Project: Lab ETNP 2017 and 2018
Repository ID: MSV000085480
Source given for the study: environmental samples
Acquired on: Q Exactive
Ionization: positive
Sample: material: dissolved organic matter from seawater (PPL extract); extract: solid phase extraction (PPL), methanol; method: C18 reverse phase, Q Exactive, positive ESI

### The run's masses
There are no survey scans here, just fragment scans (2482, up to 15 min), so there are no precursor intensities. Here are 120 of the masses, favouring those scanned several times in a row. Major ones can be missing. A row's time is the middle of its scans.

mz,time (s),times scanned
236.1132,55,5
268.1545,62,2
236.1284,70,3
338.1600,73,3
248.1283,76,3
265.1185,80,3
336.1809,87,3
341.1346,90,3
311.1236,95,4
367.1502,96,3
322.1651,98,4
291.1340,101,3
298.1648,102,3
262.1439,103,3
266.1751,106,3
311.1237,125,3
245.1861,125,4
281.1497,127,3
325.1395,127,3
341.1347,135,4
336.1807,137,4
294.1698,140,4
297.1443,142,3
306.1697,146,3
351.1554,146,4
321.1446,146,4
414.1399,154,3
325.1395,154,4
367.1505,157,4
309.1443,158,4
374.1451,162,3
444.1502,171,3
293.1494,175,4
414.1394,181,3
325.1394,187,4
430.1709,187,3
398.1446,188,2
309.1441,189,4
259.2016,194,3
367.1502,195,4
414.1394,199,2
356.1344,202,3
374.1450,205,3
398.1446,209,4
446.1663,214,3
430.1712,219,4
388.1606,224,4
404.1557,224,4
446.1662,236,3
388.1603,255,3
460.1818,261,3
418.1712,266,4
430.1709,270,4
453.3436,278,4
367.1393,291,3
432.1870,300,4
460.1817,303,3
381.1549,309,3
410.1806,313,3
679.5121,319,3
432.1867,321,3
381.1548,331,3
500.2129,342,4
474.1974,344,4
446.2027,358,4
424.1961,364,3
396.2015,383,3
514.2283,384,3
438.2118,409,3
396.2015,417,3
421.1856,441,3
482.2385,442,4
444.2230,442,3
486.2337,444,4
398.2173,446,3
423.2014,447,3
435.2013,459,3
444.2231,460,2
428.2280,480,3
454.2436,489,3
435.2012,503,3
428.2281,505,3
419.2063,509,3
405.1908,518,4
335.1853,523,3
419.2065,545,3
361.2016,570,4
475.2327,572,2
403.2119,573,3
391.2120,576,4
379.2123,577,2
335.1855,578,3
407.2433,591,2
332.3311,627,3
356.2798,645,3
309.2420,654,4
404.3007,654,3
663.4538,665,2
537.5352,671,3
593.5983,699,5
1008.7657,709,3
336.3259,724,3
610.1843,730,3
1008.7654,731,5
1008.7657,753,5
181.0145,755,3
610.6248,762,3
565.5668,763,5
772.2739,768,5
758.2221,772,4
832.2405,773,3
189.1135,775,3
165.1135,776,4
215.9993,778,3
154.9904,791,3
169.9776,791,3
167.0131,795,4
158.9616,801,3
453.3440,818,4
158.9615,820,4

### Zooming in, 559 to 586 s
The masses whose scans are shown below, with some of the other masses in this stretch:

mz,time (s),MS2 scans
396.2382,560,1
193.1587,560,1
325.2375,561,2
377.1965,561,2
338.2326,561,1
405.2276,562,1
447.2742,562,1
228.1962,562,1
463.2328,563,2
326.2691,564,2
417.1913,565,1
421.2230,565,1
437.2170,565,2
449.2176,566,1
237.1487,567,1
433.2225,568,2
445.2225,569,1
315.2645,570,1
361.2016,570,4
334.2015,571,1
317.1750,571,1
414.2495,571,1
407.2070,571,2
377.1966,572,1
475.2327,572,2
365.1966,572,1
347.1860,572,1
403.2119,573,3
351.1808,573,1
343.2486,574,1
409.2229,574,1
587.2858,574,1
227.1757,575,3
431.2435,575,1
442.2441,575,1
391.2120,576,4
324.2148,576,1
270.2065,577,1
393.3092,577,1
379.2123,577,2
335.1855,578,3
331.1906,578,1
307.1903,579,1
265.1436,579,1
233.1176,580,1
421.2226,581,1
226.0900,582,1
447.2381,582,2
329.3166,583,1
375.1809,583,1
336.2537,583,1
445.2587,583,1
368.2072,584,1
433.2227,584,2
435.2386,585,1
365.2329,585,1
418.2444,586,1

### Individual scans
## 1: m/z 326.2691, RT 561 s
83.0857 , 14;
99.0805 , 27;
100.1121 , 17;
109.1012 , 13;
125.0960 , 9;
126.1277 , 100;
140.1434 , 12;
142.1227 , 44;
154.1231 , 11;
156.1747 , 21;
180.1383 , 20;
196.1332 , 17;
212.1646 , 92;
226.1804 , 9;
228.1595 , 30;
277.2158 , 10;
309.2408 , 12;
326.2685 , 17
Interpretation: Composition C19H36NO3+; not identified further. (p = 0.99).
Annotated peaks:
- m/z 83.0857 C6H11+
- m/z 99.0805 C6H11O+
- m/z 100.1121 C6H14N+
- m/z 109.1012 C8H13+
- m/z 125.0960 C8H13O+
- m/z 126.1277 C8H16N+
- m/z 140.1434 C9H18N+ (loss of C10H18O3)
- m/z 142.1227 C8H16NO+ (loss of C11H20O2)
- m/z 154.1231 C9H16NO+ (loss of C10H20O2)
- m/z 156.1747 C10H22N+ (loss of C9H14O3)
- m/z 180.1383 C11H18NO+ (loss of C8H18O2)
- m/z 196.1332 C11H18NO2+ (loss of C8H18O)
- m/z 212.1646 C12H22NO2+ (loss of C7H14O)
- m/z 226.1804 C13H24NO2+ (loss of C6H12O)
- m/z 228.1595 C12H22NO3+ (loss of C7H14)
- m/z 277.2158 C18H29O2+
- m/z 326.2685 C19H36NO3+ (precursor)

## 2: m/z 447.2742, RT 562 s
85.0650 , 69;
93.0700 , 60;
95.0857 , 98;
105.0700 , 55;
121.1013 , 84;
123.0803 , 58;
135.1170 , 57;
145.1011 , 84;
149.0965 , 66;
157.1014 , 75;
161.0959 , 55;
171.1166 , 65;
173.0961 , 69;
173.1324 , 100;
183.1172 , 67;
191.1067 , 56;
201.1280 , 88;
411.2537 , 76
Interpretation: Composition C26H39O6+; not identified further. (p = 0.98).
Annotated peaks:
- m/z 85.0650 C5H9O+
- m/z 93.0700 C7H9+
- m/z 95.0857 C7H11+
- m/z 105.0700 C8H9+
- m/z 121.1013 C9H13+
- m/z 123.0803 C8H11O+
- m/z 135.1170 C10H15+
- m/z 145.1011 C11H13+
- m/z 149.0965 C10H13O+
- m/z 157.1014 C12H13+
- m/z 161.0959 C11H13O+
- m/z 171.1166 C13H15+
- m/z 173.0961 C12H13O+
- m/z 173.1324 C13H17+
- m/z 183.1172 C14H15+
- m/z 191.1067 C12H15O2+
- m/z 201.1280 C14H17O+
- m/z 411.2537 C26H35O4+ (loss of 2 H2O)

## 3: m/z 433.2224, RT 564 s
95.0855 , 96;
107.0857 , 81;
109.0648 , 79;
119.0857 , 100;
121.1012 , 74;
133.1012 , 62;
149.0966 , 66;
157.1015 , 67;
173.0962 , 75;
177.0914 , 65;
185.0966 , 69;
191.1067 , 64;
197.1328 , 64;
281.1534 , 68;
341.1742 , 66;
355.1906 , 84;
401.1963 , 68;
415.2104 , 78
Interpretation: Composition C24H33O7+; not identified further. (p = 1.00).
Annotated peaks:
- m/z 95.0855 C7H11+
- m/z 107.0857 C8H11+
- m/z 109.0648 C7H9O+
- m/z 119.0857 C9H11+
- m/z 121.1012 C9H13+
- m/z 133.1012 C10H13+
- m/z 149.0966 C10H13O+
- m/z 157.1015 C12H13+
- m/z 173.0962 C12H13O+
- m/z 177.0914 C11H13O2+
- m/z 185.0966 C13H13O+
- m/z 191.1067 C12H15O2+
- m/z 197.1328 C15H17+
- m/z 281.1534 C19H21O2+ (loss of C5H12O5)
- m/z 341.1742 C21H25O4+ (loss of C3H8O3)
- m/z 355.1906 C22H27O4+ (loss of C2H6O3)
- m/z 401.1963 C23H29O6+ (loss of CH4O)
- m/z 415.2104 C24H31O6+ (loss of H2O)

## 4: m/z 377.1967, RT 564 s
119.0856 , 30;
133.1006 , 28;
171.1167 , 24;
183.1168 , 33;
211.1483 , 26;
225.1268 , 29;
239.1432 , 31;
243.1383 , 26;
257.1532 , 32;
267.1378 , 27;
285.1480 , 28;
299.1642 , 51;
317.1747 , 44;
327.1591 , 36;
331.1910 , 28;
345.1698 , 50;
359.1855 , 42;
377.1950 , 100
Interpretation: Ion C21H29O6+, likely [M+H]+ of C21H28O6; structure open. (p = 0.82).
Annotated peaks:
- m/z 119.0856 C9H11+
- m/z 133.1006 C10H13+
- m/z 171.1167 C13H15+
- m/z 183.1168 C14H15+ (loss of C7H14O6)
- m/z 211.1483 C16H19+ (loss of C5H10O6)
- m/z 225.1268 C16H17O+ (loss of C5H12O5)
- m/z 239.1432 C17H19O+ (loss of C4H10O5)
- m/z 243.1383 C16H19O2+ (loss of C5H10O4)
- m/z 257.1532 C17H21O2+ (loss of C4H8O4)
- m/z 267.1378 C18H19O2+
- m/z 285.1480 C18H21O3+ (loss of C3H8O3)
- m/z 299.1642 C19H23O3+ (loss of C2H6O3)
- m/z 317.1747 C19H25O4+ (loss of C2H4O2)
- m/z 327.1591 C20H23O4+
- m/z 331.1910 C20H27O4+ (loss of CH2O2)
- m/z 345.1698 C20H25O5+ (loss of CH4O)
- m/z 359.1855 C21H27O5+ (loss of H2O)
- m/z 377.1950 C21H29O6+ (precursor)

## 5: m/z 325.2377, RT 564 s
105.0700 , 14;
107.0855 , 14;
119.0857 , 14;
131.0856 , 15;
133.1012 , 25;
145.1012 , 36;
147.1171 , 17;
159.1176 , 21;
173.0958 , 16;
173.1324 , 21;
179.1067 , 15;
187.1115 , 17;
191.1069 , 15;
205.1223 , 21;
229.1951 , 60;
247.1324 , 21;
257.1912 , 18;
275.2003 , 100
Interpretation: Ion C19H33O4+, likely [M+H]+ of C19H32O4; structure open. (p = 0.86).
Annotated peaks:
- m/z 105.0700 C8H9+
- m/z 107.0855 C8H11+
- m/z 119.0857 C9H11+
- m/z 131.0856 C10H11+
- m/z 133.1012 C10H13+ (loss of C9H20O4)
- m/z 145.1012 C11H13+
- m/z 147.1171 C11H15+ (loss of C8H18O4)
- m/z 159.1176 C12H15+
- m/z 173.0958 C12H13O+
- m/z 173.1324 C13H17+
- m/z 179.1067 C11H15O2+ (loss of C8H18O2)
- m/z 229.1951 C17H25+
- m/z 275.2003 C18H27O2+

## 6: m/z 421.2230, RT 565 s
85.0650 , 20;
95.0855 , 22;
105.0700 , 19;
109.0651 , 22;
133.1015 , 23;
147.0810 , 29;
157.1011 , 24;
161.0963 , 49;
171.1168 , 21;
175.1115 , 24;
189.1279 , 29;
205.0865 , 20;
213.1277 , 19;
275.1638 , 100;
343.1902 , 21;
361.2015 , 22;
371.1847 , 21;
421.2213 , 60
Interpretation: Composition C23H33O7+; not identified further. (p = 0.97).
Annotated peaks:
- m/z 85.0650 C5H9O+
- m/z 95.0855 C7H11+
- m/z 105.0700 C8H9+
- m/z 109.0651 C7H9O+
- m/z 133.1015 C10H13+
- m/z 147.0810 C10H11O+
- m/z 157.1011 C12H13+
- m/z 161.0963 C11H13O+
- m/z 171.1168 C13H15+
- m/z 175.1115 C12H15O+
- m/z 189.1279 C13H17O+
- m/z 205.0865 C12H13O3+
- m/z 213.1277 C15H17O+
- m/z 275.1638 C17H23O3+ (loss of C6H10O4)
- m/z 343.1902 C21H27O4+ (loss of C2H6O3)
- m/z 361.2015 C21H29O5+ (loss of C2H4O2)
- m/z 371.1847 C22H27O5+
- m/z 421.2213 C23H33O7+ (precursor)

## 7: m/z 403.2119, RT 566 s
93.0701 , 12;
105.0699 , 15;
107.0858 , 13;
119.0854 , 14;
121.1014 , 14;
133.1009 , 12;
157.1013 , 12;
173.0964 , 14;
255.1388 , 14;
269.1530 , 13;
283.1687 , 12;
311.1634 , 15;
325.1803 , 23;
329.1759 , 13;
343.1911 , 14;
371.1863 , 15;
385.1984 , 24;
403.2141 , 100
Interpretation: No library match. Formula: undetermined. Mass differences fit CH4O to 371.1863, C2H4O2 to 343.1911. Fragments with one fitting formula: 157.1013 C12H13+, 133.1009 C10H13+, 121.1014 C9H13+, 119.0854 C9H11+, 107.0858 C8H11+, 105.0699 C8H9+, 93.0701 C7H9+.

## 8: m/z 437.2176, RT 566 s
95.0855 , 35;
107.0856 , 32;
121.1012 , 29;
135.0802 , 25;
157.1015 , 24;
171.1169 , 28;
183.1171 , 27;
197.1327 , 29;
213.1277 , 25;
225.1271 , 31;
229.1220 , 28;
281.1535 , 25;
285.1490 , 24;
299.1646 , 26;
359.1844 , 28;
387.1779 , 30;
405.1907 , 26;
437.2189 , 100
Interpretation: Best ion formula, uncertain: C23H33O8+. (p = 0.57).
Annotated peaks:
- m/z 95.0855 C7H11+
- m/z 107.0856 C8H11+
- m/z 121.1012 C9H13+
- m/z 135.0802 C9H11O+
- m/z 157.1015 C12H13+
- m/z 171.1169 C13H15+
- m/z 183.1171 C14H15+
- m/z 197.1327 C15H17+
- m/z 213.1277 C15H17O+
- m/z 225.1271 C16H17O+
- m/z 229.1220 C15H17O2+
- m/z 285.1490 C18H21O3+ (loss of C5H12O5)
- m/z 299.1646 C19H23O3+ (loss of C4H10O5)
- m/z 359.1844 C21H27O5+ (loss of C2H6O3)
- m/z 405.1907 C22H29O7+ (loss of CH4O)
- m/z 437.2189 C23H33O8+ (precursor)

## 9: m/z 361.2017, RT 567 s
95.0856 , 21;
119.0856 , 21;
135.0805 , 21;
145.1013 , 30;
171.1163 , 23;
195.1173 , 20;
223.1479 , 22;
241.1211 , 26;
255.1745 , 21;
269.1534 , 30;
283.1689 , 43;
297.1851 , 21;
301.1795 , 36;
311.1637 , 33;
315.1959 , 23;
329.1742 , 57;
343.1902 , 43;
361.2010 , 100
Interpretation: Composition C21H29O5+; not identified further. (p = 1.00).
Annotated peaks:
- m/z 95.0856 C7H11+
- m/z 119.0856 C9H11+
- m/z 135.0805 C9H11O+
- m/z 145.1013 C11H13+
- m/z 171.1163 C13H15+ (loss of C8H14O5)
- m/z 195.1173 C15H15+ (loss of C6H14O5)
- m/z 223.1479 C17H19+ (loss of C4H10O5)
- m/z 255.1745 C18H23O+ (loss of C3H6O4)
- m/z 269.1534 C18H21O2+ (loss of C3H8O3)
- m/z 283.1689 C19H23O2+ (loss of C2H6O3)
- m/z 297.1851 C20H25O2+ (loss of CH2O2 + H2O)
- m/z 301.1795 C19H25O3+ (loss of C2H4O2)
- m/z 311.1637 C20H23O3+
- m/z 315.1959 C20H27O3+ (loss of CH2O2)
- m/z 329.1742 C20H25O4+ (loss of CH4O)
- m/z 343.1902 C21H27O4+ (loss of H2O)
- m/z 361.2010 C21H29O5+ (precursor)

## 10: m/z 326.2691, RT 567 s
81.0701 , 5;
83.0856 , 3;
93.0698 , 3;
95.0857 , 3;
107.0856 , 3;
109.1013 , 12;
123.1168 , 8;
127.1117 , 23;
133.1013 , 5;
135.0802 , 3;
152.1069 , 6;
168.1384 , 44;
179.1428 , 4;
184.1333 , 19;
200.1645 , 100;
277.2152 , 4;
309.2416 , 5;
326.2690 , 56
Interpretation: Ion C19H36NO3+, likely [M+H]+ of C19H35NO3; structure open. (p = 0.85).
Annotated peaks:
- m/z 81.0701 C6H9+
- m/z 109.1013 C8H13+
- m/z 123.1168 C9H15+
- m/z 127.1117 C8H15O+ (loss of C11H21NO2)
- m/z 133.1013 C10H13+
- m/z 152.1069 C9H14NO+ (loss of C10H22O2)
- m/z 168.1384 C10H18NO+ (loss of C9H18O2)
- m/z 179.1428 C12H19O+ (loss of C7H17NO2)
- m/z 184.1333 C10H18NO2+ (loss of C9H18O)
- m/z 200.1645 C11H22NO2+ (loss of C8H14O)
- m/z 309.2416 C19H33O3+ (loss of NH3)
- m/z 326.2690 C19H36NO3+ (precursor)

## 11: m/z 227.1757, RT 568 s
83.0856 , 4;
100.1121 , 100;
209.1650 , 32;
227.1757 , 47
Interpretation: Composition C12H23N2O2+; not identified further. (p = 1.00).
Annotated peaks:
- m/z 83.0856 C6H11+ (loss of C6H12N2O2)
- m/z 100.1121 C6H14N+ (loss of C6H9NO2)
- m/z 209.1650 C12H21N2O+ (loss of H2O)
- m/z 227.1757 C12H23N2O2+ (precursor)

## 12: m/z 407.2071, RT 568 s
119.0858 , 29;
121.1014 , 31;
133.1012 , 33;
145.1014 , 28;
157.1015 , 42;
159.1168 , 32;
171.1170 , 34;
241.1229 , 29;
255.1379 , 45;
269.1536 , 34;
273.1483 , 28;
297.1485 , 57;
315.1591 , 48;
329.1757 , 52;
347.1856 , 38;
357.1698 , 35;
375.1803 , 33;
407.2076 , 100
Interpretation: Ion C22H31O7+, likely [M+H]+ of C22H30O7; structure open. (p = 0.83).
Annotated peaks:
- m/z 119.0858 C9H11+
- m/z 121.1014 C9H13+
- m/z 133.1012 C10H13+
- m/z 145.1014 C11H13+
- m/z 157.1015 C12H13+
- m/z 159.1168 C12H15+
- m/z 171.1170 C13H15+
- m/z 241.1229 C16H17O2+ (loss of C6H14O5)
- m/z 255.1379 C17H19O2+ (loss of C5H12O5)
- m/z 269.1536 C18H21O2+ (loss of C4H10O5)
- m/z 273.1483 C17H21O3+ (loss of C5H10O4)
- m/z 297.1485 C19H21O3+
- m/z 315.1591 C19H23O4+ (loss of C3H8O3)
- m/z 329.1757 C20H25O4+ (loss of C2H6O3)
- m/z 347.1856 C20H27O5+ (loss of C2H4O2)
- m/z 357.1698 C21H25O5+
- m/z 375.1803 C21H27O6+ (loss of CH4O)
- m/z 407.2076 C22H31O7+ (precursor)

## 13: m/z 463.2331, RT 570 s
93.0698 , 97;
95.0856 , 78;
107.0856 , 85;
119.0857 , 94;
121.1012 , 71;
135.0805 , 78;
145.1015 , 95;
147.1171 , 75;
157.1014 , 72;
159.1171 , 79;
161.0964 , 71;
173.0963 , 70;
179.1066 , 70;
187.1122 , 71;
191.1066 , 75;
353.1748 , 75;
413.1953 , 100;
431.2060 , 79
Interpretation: Composition C25H35O8+; not identified further. (p = 0.98).
Annotated peaks:
- m/z 93.0698 C7H9+
- m/z 95.0856 C7H11+
- m/z 107.0856 C8H11+
- m/z 119.0857 C9H11+
- m/z 121.1012 C9H13+
- m/z 135.0805 C9H11O+
- m/z 145.1015 C11H13+
- m/z 147.1171 C11H15+
- m/z 157.1014 C12H13+
- m/z 159.1171 C12H15+
- m/z 161.0964 C11H13O+
- m/z 173.0963 C12H13O+
- m/z 179.1066 C11H15O2+
- m/z 187.1122 C13H15O+
- m/z 191.1066 C12H15O2+
- m/z 353.1748 C22H25O4+
- m/z 413.1953 C24H29O6+
- m/z 431.2060 C24H31O7+ (loss of CH4O)

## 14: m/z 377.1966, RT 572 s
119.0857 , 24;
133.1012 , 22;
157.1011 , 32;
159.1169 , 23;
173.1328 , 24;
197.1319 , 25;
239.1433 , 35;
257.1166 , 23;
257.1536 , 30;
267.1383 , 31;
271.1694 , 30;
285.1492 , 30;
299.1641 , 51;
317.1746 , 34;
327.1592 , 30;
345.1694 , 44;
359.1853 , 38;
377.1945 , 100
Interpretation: Composition C21H29O6+; not identified further. (p = 1.00). Likely class: Prenol lipids.
Annotated peaks:
- m/z 119.0857 C9H11+
- m/z 133.1012 C10H13+
- m/z 157.1011 C12H13+
- m/z 159.1169 C12H15+
- m/z 173.1328 C13H17+
- m/z 197.1319 C15H17+ (loss of C6H12O6)
- m/z 239.1433 C17H19O+ (loss of C4H10O5)
- m/z 257.1166 C16H17O3+ (loss of C5H12O3)
- m/z 257.1536 C17H21O2+ (loss of C4H8O4)
- m/z 267.1383 C18H19O2+
- m/z 271.1694 C18H23O2+ (loss of C3H6O4)
- m/z 285.1492 C18H21O3+ (loss of C3H8O3)
- m/z 299.1641 C19H23O3+ (loss of C2H6O3)
- m/z 317.1746 C19H25O4+ (loss of C2H4O2)
- m/z 327.1592 C20H23O4+
- m/z 345.1694 C20H25O5+ (loss of CH4O)
- m/z 359.1853 C21H27O5+ (loss of H2O)
- m/z 377.1945 C21H29O6+ (precursor)

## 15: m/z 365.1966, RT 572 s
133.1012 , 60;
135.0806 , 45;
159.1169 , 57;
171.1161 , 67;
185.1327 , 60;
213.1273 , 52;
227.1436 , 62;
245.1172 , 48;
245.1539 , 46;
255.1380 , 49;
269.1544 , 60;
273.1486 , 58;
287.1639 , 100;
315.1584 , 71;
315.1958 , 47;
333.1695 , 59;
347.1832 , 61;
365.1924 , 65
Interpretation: Composition C20H29O6+; not identified further. (p = 1.00).
Annotated peaks:
- m/z 133.1012 C10H13+
- m/z 135.0806 C9H11O+
- m/z 159.1169 C12H15+
- m/z 171.1161 C13H15+ (loss of C7H14O6)
- m/z 185.1327 C14H17+ (loss of C6H12O6)
- m/z 213.1273 C15H17O+ (loss of C5H12O5)
- m/z 227.1436 C16H19O+ (loss of C4H10O5)
- m/z 245.1172 C15H17O3+ (loss of C5H12O3)
- m/z 245.1539 C16H21O2+ (loss of C4H8O4)
- m/z 255.1380 C17H19O2+
- m/z 269.1544 C18H21O2+
- m/z 273.1486 C17H21O3+ (loss of C3H8O3)
- m/z 287.1639 C18H23O3+ (loss of C2H6O3)
- m/z 315.1584 C19H23O4+
- m/z 333.1695 C19H25O5+ (loss of CH4O)
- m/z 365.1924 C20H29O6+ (precursor)

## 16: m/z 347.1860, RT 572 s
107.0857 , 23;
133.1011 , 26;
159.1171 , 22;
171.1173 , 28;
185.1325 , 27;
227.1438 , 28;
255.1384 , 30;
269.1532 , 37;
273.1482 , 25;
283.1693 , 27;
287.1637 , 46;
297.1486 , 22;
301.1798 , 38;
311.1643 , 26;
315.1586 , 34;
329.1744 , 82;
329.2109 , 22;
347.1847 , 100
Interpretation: Composition C20H27O5+; not identified further. (p = 0.99).
Annotated peaks:
- m/z 107.0857 C8H11+
- m/z 133.1011 C10H13+
- m/z 159.1171 C12H15+ (loss of C8H12O5)
- m/z 171.1173 C13H15+ (loss of C7H12O5)
- m/z 185.1325 C14H17+ (loss of C6H10O5)
- m/z 227.1438 C16H19O+ (loss of C4H8O4)
- m/z 255.1384 C17H19O2+ (loss of C3H8O3)
- m/z 269.1532 C18H21O2+ (loss of C2H6O3)
- m/z 273.1482 C17H21O3+ (loss of C3H6O2)
- m/z 283.1693 C19H23O2+ (loss of CH2O2 + H2O)
- m/z 287.1637 C18H23O3+ (loss of C2H4O2)
- m/z 297.1486 C19H21O3+
- m/z 301.1798 C19H25O3+ (loss of CH2O2)
- m/z 311.1643 C20H23O3+ (loss of 2 H2O)
- m/z 315.1586 C19H23O4+ (loss of CH4O)
- m/z 329.1744 C20H25O4+ (loss of H2O)
- m/z 347.1847 C20H27O5+ (precursor)

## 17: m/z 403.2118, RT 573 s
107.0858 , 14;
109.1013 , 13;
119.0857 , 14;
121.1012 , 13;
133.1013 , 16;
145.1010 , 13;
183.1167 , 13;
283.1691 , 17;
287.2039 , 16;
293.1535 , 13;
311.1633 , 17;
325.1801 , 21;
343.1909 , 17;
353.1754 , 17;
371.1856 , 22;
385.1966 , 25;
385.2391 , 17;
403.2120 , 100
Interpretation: Composition C23H31O6+; not identified further. (p = 0.94).
Annotated peaks:
- m/z 107.0858 C8H11+
- m/z 109.1013 C8H13+
- m/z 119.0857 C9H11+
- m/z 121.1012 C9H13+
- m/z 133.1013 C10H13+
- m/z 145.1010 C11H13+
- m/z 183.1167 C14H15+
- m/z 283.1691 C19H23O2+ (loss of C4H8O4)
- m/z 293.1535 C20H21O2+
- m/z 311.1633 C20H23O3+ (loss of C3H8O3)
- m/z 325.1801 C21H25O3+ (loss of C2H6O3)
- m/z 343.1909 C21H27O4+ (loss of C2H4O2)
- m/z 353.1754 C22H25O4+
- m/z 371.1856 C22H27O5+ (loss of CH4O)
- m/z 403.2120 C23H31O6+ (precursor)

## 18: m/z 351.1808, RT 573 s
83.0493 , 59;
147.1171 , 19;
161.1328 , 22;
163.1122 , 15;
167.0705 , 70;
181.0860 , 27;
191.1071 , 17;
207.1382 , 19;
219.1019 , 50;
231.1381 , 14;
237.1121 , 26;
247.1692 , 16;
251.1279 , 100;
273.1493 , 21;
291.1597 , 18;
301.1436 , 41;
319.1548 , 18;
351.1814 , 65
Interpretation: Composition C19H27O6+; not identified further. (p = 0.97).
Annotated peaks:
- m/z 83.0493 C5H7O+
- m/z 147.1171 C11H15+
- m/z 161.1328 C12H17+ (loss of C7H10O6)
- m/z 163.1122 C11H15O+ (loss of C8H12O5)
- m/z 167.0705 C9H11O3+ (loss of C10H16O3)
- m/z 181.0860 C10H13O3+ (loss of C9H14O3)
- m/z 191.1071 C12H15O2+ (loss of C7H12O4)
- m/z 207.1382 C13H19O2+ (loss of C6H8O4)
- m/z 219.1019 C13H15O3+ (loss of C6H12O3)
- m/z 231.1381 C15H19O2+ (loss of C4H8O4)
- m/z 237.1121 C13H17O4+ (loss of C6H10O2)
- m/z 247.1692 C16H23O2+ (loss of C3H4O4)
- m/z 251.1279 C14H19O4+ (loss of C5H8O2)
- m/z 273.1493 C17H21O3+ (loss of C2H6O3)
- m/z 291.1597 C17H23O4+ (loss of C2H4O2)
- m/z 301.1436 C18H21O4+
- m/z 319.1548 C18H23O5+ (loss of CH4O)
- m/z 351.1814 C19H27O6+ (precursor)

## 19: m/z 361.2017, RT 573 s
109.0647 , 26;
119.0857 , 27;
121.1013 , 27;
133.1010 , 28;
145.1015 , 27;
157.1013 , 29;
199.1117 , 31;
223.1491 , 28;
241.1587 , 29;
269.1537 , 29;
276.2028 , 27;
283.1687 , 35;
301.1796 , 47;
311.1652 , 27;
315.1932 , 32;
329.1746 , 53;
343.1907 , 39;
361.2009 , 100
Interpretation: Composition C21H29O5+; not identified further. (p = 1.00).
Annotated peaks:
- m/z 109.0647 C7H9O+
- m/z 119.0857 C9H11+
- m/z 121.1013 C9H13+
- m/z 133.1010 C10H13+
- m/z 145.1015 C11H13+
- m/z 157.1013 C12H13+
- m/z 199.1117 C14H15O+ (loss of C7H14O4)
- m/z 223.1491 C17H19+ (loss of C4H10O5)
- m/z 241.1587 C17H21O+ (loss of C4H8O4)
- m/z 269.1537 C18H21O2+ (loss of C3H8O3)
- m/z 283.1687 C19H23O2+ (loss of C2H6O3)
- m/z 301.1796 C19H25O3+ (loss of C2H4O2)
- m/z 311.1652 C20H23O3+
- m/z 329.1746 C20H25O4+ (loss of CH4O)
- m/z 343.1907 C21H27O4+ (loss of H2O)
- m/z 361.2009 C21H29O5+ (precursor)

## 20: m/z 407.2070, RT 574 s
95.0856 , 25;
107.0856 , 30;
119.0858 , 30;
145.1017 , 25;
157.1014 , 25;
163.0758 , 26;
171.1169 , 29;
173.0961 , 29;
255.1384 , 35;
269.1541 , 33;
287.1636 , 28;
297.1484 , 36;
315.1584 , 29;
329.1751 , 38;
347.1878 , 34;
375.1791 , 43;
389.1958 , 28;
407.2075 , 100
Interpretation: Composition C22H31O7+; not identified further. (p = 1.00).
Annotated peaks:
- m/z 95.0856 C7H11+
- m/z 107.0856 C8H11+
- m/z 119.0858 C9H11+
- m/z 145.1017 C11H13+
- m/z 157.1014 C12H13+
- m/z 163.0758 C10H11O2+
- m/z 171.1169 C13H15+
- m/z 173.0961 C12H13O+
- m/z 255.1384 C17H19O2+ (loss of C5H12O5)
- m/z 269.1541 C18H21O2+ (loss of C4H10O5)
- m/z 287.1636 C18H23O3+ (loss of C4H8O4)
- m/z 297.1484 C19H21O3+
- m/z 315.1584 C19H23O4+ (loss of C3H8O3)
- m/z 329.1751 C20H25O4+ (loss of C2H6O3)
- m/z 375.1791 C21H27O6+ (loss of CH4O)
- m/z 389.1958 C22H29O6+ (loss of H2O)
- m/z 407.2075 C22H31O7+ (precursor)

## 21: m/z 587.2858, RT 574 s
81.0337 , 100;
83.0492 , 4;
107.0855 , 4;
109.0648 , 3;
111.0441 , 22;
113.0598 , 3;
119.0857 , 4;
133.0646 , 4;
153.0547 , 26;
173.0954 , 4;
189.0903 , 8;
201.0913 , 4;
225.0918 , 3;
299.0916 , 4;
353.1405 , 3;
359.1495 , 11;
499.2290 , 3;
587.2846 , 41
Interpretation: Composition C32H43O10+; not identified further. (p = 0.99).
Annotated peaks:
- m/z 81.0337 C5H5O+
- m/z 107.0855 C8H11+
- m/z 111.0441 C6H7O2+
- m/z 119.0857 C9H11+
- m/z 133.0646 C9H9O+
- m/z 153.0547 C8H9O3+
- m/z 189.0903 C12H13O2+
- m/z 201.0913 C13H13O2+
- m/z 299.0916 C17H15O5+
- m/z 359.1495 C20H23O6+
- m/z 587.2846 C32H43O10+ (precursor)

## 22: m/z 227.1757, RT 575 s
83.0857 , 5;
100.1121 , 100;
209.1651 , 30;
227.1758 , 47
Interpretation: Composition C12H23N2O2+; not identified further. (p = 1.00).
Annotated peaks:
- m/z 83.0857 C6H11+ (loss of C6H12N2O2)
- m/z 100.1121 C6H14N+ (loss of C6H9NO2)
- m/z 209.1651 C12H21N2O+ (loss of H2O)
- m/z 227.1758 C12H23N2O2+ (precursor)

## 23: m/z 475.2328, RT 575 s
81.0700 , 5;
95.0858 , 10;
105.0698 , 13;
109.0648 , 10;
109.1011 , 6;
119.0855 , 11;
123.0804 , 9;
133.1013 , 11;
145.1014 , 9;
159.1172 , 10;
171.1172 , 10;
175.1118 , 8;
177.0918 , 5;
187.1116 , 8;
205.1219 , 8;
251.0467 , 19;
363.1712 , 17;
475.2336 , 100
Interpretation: Composition C26H35O8+; not identified further. (p = 0.91).
Annotated peaks:
- m/z 81.0700 C6H9+
- m/z 95.0858 C7H11+
- m/z 105.0698 C8H9+
- m/z 109.0648 C7H9O+
- m/z 109.1011 C8H13+
- m/z 119.0855 C9H11+
- m/z 123.0804 C8H11O+
- m/z 133.1013 C10H13+
- m/z 145.1014 C11H13+
- m/z 159.1172 C12H15+
- m/z 171.1172 C13H15+
- m/z 175.1118 C12H15O+
- m/z 177.0918 C11H13O2+
- m/z 187.1116 C13H15O+
- m/z 205.1219 C13H17O2+
- m/z 475.2336 C26H35O8+ (precursor)
Ranked candidates for C26H34O8 [M+H]+:
- Terretonin D, C=C1CC2C3(C)CCC(=O)C(C)(C)C3C(=O)C(O)C2(C)C2C(=O)OC(C)(C(=O)OC)C(=O)C12C 0.19
- Terreustoxin E, C=C1CC2C3(C)CCC(=O)C(C)(C)C3C(=O)C(O)C2(C)C2(C(=O)OC)C(=O)C(C)OC(=O)C12C 0.10
- none of these 0.71

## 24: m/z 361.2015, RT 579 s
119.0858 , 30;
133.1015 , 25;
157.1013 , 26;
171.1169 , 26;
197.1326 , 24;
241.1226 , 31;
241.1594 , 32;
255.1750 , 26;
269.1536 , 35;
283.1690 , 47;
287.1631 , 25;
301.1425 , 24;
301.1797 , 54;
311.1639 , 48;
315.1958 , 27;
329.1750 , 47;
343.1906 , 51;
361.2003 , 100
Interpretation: Composition C21H29O5+; not identified further. (p = 1.00).
Annotated peaks:
- m/z 119.0858 C9H11+
- m/z 133.1015 C10H13+
- m/z 157.1013 C12H13+
- m/z 171.1169 C13H15+ (loss of C8H14O5)
- m/z 197.1326 C15H17+ (loss of C6H12O5)
- m/z 241.1226 C16H17O2+ (loss of C5H12O3)
- m/z 241.1594 C17H21O+ (loss of C4H8O4)
- m/z 255.1750 C18H23O+ (loss of C3H6O4)
- m/z 269.1536 C18H21O2+ (loss of C3H8O3)
- m/z 283.1690 C19H23O2+ (loss of C2H6O3)
- m/z 287.1631 C18H23O3+ (loss of C3H6O2)
- m/z 301.1425 C18H21O4+ (loss of C3H8O)
- m/z 301.1797 C19H25O3+ (loss of C2H4O2)
- m/z 311.1639 C20H23O3+
- m/z 315.1958 C20H27O3+ (loss of CH2O2)
- m/z 329.1750 C20H25O4+ (loss of CH4O)
- m/z 343.1906 C21H27O4+ (loss of H2O)
- m/z 361.2003 C21H29O5+ (precursor)

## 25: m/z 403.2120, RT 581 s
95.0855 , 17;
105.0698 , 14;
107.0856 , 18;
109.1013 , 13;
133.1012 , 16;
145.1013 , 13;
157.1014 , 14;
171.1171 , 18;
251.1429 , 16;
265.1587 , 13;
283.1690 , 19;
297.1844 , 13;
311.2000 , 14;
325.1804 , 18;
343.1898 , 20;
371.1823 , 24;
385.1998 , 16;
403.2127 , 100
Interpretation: Best ion formula, uncertain: C23H31O6+. (p = 0.87).
Annotated peaks:
- m/z 95.0855 C7H11+
- m/z 105.0698 C8H9+
- m/z 107.0856 C8H11+
- m/z 109.1013 C8H13+
- m/z 133.1012 C10H13+
- m/z 145.1013 C11H13+
- m/z 157.1014 C12H13+
- m/z 171.1171 C13H15+
- m/z 251.1429 C18H19O+ (loss of C5H12O5)
- m/z 265.1587 C19H21O+ (loss of C4H10O5)
- m/z 283.1690 C19H23O2+ (loss of C4H8O4)
- m/z 297.1844 C20H25O2+ (loss of C3H6O4)
- m/z 311.2000 C21H27O2+ (loss of C2H4O4)
- m/z 325.1804 C21H25O3+ (loss of C2H6O3)
- m/z 343.1898 C21H27O4+ (loss of C2H4O2)
- m/z 385.1998 C23H29O5+ (loss of H2O)
- m/z 403.2127 C23H31O6+ (precursor)

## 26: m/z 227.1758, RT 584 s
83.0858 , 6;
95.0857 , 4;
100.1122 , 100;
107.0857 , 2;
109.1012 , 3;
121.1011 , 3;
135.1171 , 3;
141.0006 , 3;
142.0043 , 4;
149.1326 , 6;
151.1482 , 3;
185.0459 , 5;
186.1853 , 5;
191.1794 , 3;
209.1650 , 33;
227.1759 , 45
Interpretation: Composition C12H23N2O2+; not identified further. (p = 1.00).
Annotated peaks:
- m/z 83.0858 C6H11+ (loss of C6H12N2O2)
- m/z 100.1122 C6H14N+ (loss of C6H9NO2)
- m/z 149.1326 C11H17+ (loss of CH6N2O2)
- m/z 209.1650 C12H21N2O+ (loss of H2O)
- m/z 227.1759 C12H23N2O2+ (precursor)

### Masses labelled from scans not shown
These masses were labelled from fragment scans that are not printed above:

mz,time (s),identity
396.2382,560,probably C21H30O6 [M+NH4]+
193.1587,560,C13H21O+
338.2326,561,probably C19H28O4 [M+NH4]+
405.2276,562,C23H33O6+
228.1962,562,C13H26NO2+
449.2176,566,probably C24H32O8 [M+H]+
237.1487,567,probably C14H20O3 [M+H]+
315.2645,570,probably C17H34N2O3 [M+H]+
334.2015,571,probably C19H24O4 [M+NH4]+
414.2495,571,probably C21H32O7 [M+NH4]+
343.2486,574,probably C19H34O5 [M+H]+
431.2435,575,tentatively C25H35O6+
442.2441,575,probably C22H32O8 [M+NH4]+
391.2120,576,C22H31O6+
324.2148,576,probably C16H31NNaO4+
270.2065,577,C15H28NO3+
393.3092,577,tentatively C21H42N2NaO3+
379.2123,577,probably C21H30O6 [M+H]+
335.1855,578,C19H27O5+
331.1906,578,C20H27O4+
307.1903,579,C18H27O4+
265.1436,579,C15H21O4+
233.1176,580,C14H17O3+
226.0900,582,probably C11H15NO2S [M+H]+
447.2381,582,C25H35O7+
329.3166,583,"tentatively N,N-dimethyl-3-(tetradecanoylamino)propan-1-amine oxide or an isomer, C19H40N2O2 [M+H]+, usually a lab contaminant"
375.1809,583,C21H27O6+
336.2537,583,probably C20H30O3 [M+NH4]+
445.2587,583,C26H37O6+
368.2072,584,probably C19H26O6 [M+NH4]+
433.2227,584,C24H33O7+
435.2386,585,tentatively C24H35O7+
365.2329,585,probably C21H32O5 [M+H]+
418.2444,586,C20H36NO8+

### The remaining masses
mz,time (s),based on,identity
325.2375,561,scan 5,probably C19H32O4 [M+H]+
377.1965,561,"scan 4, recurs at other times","probably C21H28O6 [M+H]+ (perhaps background, or a peak's tail)"
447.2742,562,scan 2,C26H39O6+
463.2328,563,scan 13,C25H35O8+
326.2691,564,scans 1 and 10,probably C19H35NO3 [M+H]+
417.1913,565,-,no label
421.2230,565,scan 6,C23H33O7+
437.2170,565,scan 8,tentatively C23H33O8+
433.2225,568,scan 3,C24H33O7+
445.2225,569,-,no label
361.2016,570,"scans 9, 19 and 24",C21H29O5+
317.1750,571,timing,probably [M+H]+ of the molecule that gives 334.2015 (C19H24O4)
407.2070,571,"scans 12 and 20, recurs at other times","probably C22H30O7 [M+H]+ (perhaps background, or a peak's tail)"
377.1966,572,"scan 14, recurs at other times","C21H29O6+ (perhaps background, or a peak's tail)"
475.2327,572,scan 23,C26H35O8+
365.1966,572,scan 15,C20H29O6+
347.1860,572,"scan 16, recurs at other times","C20H27O5+ (perhaps background, or a peak's tail)"
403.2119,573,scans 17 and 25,C23H31O6+
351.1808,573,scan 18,C19H27O6+
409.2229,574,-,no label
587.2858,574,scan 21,C32H43O10+
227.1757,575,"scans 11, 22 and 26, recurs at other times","C12H23N2O2+ (perhaps background, or a peak's tail)"
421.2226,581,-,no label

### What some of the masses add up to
- At 571 s, 2 masses probably come from one molecule, C19H24O4: 334.2015 [M+NH4]+ and 317.1750 [M+H]+.